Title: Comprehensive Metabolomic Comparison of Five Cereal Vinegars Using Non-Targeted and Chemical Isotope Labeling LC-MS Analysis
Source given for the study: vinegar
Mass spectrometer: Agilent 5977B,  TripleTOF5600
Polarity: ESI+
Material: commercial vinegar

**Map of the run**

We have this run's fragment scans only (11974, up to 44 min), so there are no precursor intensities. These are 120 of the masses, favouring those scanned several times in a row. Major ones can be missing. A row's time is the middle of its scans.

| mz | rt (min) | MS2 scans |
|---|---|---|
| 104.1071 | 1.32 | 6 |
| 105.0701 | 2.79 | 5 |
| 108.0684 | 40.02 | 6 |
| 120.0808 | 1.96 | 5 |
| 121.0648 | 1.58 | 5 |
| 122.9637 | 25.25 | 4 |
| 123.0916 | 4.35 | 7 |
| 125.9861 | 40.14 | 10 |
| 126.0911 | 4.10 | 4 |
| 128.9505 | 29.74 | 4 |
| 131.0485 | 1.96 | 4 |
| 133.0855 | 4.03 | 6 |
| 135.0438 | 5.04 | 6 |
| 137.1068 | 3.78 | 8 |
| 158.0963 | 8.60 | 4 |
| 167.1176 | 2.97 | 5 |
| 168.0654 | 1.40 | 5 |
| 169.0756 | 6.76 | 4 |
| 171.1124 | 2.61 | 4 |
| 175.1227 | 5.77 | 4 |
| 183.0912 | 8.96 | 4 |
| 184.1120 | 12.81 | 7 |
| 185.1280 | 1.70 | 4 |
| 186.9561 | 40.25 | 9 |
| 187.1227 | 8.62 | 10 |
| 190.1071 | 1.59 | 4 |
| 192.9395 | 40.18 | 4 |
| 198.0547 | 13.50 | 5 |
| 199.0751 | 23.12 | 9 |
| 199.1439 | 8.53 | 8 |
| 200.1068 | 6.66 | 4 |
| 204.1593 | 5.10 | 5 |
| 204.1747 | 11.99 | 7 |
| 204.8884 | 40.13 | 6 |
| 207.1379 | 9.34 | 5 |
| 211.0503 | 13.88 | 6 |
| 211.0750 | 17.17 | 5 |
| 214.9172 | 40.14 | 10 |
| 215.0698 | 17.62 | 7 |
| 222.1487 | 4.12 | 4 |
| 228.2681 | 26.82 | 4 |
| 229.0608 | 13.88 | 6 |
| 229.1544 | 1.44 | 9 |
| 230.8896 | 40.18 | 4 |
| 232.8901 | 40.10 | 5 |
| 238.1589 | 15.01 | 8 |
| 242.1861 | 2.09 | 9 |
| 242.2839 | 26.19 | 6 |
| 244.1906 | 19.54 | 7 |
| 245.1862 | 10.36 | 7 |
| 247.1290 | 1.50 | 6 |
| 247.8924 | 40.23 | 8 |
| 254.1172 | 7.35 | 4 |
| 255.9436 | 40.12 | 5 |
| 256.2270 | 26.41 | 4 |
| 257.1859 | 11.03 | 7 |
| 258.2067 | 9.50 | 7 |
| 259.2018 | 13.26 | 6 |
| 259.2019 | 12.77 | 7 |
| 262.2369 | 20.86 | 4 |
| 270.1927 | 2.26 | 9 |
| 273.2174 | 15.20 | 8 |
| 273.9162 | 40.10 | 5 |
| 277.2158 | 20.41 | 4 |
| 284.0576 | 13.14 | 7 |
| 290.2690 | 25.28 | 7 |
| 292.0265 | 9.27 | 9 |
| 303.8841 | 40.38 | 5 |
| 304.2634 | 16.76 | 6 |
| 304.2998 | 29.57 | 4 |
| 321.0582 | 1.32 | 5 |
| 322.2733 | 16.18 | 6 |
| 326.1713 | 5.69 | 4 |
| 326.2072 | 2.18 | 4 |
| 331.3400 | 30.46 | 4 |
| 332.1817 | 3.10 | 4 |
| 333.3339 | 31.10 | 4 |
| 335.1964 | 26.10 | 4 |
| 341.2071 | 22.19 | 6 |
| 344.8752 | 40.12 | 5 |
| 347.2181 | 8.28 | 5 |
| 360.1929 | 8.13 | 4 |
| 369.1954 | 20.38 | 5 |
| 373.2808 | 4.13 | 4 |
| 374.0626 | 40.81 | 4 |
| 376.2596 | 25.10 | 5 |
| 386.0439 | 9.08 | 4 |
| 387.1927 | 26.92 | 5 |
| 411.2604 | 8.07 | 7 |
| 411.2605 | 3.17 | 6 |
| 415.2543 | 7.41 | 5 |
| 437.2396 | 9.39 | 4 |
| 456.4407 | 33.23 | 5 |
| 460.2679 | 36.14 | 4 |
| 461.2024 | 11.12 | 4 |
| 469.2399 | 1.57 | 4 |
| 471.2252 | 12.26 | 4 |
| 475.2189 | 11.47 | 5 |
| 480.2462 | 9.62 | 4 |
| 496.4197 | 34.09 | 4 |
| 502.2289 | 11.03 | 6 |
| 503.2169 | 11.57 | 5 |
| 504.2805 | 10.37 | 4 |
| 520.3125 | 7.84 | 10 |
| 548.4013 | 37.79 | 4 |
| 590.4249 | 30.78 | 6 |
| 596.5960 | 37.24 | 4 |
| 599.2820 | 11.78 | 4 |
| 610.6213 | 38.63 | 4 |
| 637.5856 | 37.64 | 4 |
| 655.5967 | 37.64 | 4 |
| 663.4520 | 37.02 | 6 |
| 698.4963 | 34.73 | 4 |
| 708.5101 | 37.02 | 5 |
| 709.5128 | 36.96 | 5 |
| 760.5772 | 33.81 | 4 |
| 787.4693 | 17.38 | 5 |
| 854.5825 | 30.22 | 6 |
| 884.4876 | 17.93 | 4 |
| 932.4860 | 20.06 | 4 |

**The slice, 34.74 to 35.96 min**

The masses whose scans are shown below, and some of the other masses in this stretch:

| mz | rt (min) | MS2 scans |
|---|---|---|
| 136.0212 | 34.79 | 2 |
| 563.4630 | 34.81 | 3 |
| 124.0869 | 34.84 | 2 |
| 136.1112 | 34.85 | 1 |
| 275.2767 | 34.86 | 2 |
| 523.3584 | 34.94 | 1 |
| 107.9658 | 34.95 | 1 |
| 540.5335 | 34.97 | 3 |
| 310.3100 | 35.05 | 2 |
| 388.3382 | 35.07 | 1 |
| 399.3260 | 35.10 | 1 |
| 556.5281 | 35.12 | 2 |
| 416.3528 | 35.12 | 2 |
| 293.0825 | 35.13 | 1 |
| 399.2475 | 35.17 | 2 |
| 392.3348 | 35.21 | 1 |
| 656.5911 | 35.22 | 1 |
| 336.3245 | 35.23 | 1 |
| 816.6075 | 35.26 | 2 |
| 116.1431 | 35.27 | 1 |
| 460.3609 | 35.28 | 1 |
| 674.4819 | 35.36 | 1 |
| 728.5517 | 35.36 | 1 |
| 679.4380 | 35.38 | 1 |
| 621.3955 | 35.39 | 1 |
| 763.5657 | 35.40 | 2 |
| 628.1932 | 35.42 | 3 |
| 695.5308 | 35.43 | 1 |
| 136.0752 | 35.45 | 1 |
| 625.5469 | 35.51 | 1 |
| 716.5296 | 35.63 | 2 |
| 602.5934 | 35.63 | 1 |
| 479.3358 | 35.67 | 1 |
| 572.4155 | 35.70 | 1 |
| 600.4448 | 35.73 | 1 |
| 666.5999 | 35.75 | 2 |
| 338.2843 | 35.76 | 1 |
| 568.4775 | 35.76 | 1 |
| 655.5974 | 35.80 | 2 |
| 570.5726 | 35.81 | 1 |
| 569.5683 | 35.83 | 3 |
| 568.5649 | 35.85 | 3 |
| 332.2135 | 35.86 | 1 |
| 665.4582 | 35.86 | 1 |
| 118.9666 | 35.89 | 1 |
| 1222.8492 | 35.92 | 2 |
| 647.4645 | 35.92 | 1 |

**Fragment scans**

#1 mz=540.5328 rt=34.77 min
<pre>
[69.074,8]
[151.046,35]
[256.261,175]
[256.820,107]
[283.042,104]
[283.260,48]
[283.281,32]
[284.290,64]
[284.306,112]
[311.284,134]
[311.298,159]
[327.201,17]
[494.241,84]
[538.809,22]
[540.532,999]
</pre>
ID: Tentative composition C34H70NO3+. A better scan would help confirm this.

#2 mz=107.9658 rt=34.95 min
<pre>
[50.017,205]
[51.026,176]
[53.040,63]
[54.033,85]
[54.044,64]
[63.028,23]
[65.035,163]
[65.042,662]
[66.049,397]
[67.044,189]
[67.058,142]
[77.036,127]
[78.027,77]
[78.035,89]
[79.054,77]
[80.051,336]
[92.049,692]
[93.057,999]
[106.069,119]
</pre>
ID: No formula scored well. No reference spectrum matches.

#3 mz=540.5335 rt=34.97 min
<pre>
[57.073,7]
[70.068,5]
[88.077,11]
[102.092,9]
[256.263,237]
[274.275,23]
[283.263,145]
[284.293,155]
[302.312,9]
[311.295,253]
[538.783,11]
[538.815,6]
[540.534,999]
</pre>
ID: The ion is C34H70NO3+.
Assigned peaks: 256.263: C16H34NO+; 274.275: C16H36NO2+; 283.263: C18H35O2+; 311.295: C20H39O2+; 540.534: precursor

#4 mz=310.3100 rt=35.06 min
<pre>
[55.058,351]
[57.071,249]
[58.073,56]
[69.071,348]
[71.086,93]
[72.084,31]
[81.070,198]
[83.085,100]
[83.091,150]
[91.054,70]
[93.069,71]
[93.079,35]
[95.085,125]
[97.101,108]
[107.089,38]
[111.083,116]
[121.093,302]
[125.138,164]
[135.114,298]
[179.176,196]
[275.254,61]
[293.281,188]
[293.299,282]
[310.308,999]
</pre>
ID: Fragments with one fitting formula: 97.101 C7H13+, 95.085 C7H11+, 91.054 C7H7+, 83.085 C6H11+, 81.070 C6H9+, 71.086 C5H11+, 69.071 C5H9+, 57.071 C4H9+. Often a marker: 91.054 (benzyl or tropylium); isomers are possible. No formula scored well. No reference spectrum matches.

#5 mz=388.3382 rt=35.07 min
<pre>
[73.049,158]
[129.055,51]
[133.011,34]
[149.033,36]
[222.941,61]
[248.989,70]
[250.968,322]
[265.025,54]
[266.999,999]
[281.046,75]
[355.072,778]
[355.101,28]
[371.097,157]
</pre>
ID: Reads as siloxane background ion.

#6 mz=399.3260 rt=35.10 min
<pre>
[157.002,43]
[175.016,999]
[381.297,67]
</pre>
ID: Tentative composition C27H43O2+. This ion alone may not settle the call.

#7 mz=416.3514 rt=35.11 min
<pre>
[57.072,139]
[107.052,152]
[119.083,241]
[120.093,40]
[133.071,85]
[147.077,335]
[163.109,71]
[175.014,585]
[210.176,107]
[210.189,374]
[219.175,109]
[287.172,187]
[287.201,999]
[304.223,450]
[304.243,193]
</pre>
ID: Tentative composition C27H46NO2+. Much of the strong signal is not assigned to this ion.

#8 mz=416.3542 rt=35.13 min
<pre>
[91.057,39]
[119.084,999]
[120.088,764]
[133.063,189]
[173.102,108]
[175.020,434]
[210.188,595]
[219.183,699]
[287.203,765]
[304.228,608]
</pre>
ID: Tentative composition C27H46NO2+. A better scan would help confirm this. Much of the strong signal is not assigned to this ion.

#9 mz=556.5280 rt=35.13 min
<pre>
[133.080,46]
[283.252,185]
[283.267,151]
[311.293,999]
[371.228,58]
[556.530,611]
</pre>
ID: Tentative composition C34H70NO4+.
Assigned peaks: 311.293: C20H39O2+; 556.530: precursor

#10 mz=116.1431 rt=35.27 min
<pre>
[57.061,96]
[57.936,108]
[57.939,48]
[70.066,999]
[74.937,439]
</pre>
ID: Tentative composition C7H18N+. Much of the strong signal is not assigned to this ion.

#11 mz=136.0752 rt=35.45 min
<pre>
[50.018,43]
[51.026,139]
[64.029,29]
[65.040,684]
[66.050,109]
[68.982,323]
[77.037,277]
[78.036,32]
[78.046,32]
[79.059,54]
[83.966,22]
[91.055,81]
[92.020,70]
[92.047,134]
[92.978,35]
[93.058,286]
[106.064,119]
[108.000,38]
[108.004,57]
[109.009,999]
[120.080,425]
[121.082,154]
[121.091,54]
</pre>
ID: Tentative composition C8H10NO+. The call may need more than this one scan.

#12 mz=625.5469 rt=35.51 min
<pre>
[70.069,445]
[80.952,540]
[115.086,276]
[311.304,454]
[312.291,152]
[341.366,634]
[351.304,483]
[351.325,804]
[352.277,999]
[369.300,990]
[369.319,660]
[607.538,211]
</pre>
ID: Neutral losses: H2O to 607.538. Fragments with one fitting formula: 115.086 C5H11N2O+. No formula scored well. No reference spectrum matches.

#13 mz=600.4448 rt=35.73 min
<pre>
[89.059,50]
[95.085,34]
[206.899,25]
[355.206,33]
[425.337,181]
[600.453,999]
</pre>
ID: Fragments with one fitting formula: 95.085 C7H11+, 89.059 C4H9O2+. Often a marker: 89.059 (polyethylene glycol unit); isomers are possible. No formula scored well. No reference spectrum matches.

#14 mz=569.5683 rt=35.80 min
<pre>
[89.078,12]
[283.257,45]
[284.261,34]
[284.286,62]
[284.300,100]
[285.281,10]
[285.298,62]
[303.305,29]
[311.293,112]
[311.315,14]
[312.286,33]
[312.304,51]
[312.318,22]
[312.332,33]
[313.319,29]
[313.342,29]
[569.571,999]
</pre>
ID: Tentative composition C36H74NO3+. The selected precursor is its M+1 isotope peak.

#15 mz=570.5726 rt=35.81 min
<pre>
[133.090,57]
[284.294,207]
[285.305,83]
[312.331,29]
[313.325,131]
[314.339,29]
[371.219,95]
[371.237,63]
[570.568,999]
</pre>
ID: Tentative composition C36H74NO3+. The selected precursor is its M+2 isotope peak.

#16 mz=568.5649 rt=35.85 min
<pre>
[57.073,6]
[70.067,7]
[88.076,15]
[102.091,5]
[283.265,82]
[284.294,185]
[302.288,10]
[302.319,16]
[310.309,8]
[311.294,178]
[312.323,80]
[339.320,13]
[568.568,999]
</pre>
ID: The ion is C36H74NO3+.
Assigned peaks: 283.265: C18H35O2+; 284.294: C18H38NO+; 310.309: C20H40NO+; 311.294: C20H39O2+; 568.568: precursor

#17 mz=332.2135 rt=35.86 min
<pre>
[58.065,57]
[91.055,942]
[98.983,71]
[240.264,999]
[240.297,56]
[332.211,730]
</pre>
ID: Fragments with one fitting formula: 91.055 C7H7+, 58.065 C3H8N+. Often a marker: 91.055 (benzyl or tropylium); isomers are possible. No formula scored well. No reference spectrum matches.

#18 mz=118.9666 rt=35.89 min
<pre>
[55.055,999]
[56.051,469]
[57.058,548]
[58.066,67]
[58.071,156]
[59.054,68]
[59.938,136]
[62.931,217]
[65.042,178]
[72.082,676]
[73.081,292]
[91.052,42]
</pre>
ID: No formula scored well. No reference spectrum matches.

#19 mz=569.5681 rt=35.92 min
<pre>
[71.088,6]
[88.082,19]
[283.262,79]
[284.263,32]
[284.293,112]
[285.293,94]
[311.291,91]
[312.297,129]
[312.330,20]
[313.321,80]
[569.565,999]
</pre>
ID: The ion is C36H74NO3+. The selected precursor is its M+1 isotope peak.

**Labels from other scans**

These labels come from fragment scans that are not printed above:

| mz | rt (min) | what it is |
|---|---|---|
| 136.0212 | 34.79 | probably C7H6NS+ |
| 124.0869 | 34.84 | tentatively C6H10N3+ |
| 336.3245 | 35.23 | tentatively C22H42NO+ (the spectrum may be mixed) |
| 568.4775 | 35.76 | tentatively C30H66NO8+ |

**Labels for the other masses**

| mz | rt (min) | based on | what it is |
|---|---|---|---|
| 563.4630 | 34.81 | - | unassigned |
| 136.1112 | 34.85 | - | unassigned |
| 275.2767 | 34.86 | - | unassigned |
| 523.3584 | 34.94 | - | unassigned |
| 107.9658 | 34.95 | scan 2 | unassigned |
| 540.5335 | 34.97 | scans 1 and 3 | tentatively C34H70NO3+ |
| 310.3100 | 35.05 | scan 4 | unassigned |
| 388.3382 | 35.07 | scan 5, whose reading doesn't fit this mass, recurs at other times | unassigned (perhaps background, or a peak's tail) |
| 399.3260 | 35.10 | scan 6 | tentatively C27H43O2+ |
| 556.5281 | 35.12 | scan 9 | tentatively C34H70NO4+ |
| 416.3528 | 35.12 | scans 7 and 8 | tentatively C27H46NO2+ (the spectrum may be mixed) |
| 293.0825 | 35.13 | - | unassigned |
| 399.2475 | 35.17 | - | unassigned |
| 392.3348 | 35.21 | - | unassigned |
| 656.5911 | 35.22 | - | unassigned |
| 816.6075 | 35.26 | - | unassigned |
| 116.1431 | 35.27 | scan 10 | tentatively C7H18N+ (the spectrum may be mixed) |
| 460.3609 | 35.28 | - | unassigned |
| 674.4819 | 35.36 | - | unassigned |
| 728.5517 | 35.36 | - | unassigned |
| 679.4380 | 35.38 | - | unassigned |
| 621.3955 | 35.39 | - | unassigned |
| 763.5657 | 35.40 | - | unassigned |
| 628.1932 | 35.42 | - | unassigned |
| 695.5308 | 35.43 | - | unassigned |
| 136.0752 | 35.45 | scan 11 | tentatively C8H10NO+ |
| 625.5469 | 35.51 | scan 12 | unassigned |
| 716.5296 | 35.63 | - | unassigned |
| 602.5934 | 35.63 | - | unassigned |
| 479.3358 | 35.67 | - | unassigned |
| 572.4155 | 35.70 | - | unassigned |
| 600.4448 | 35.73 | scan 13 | unassigned |
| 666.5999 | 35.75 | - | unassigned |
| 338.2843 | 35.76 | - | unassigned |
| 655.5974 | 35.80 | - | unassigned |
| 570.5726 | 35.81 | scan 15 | perhaps an isotope peak of C36H74NO3+ |
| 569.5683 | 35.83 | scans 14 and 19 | perhaps an isotope peak of C36H74NO3+ |
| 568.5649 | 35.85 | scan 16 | C36H74NO3+ |
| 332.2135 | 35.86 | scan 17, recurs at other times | unassigned (perhaps background, or a peak's tail) |
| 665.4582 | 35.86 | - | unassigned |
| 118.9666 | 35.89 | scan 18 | unassigned |
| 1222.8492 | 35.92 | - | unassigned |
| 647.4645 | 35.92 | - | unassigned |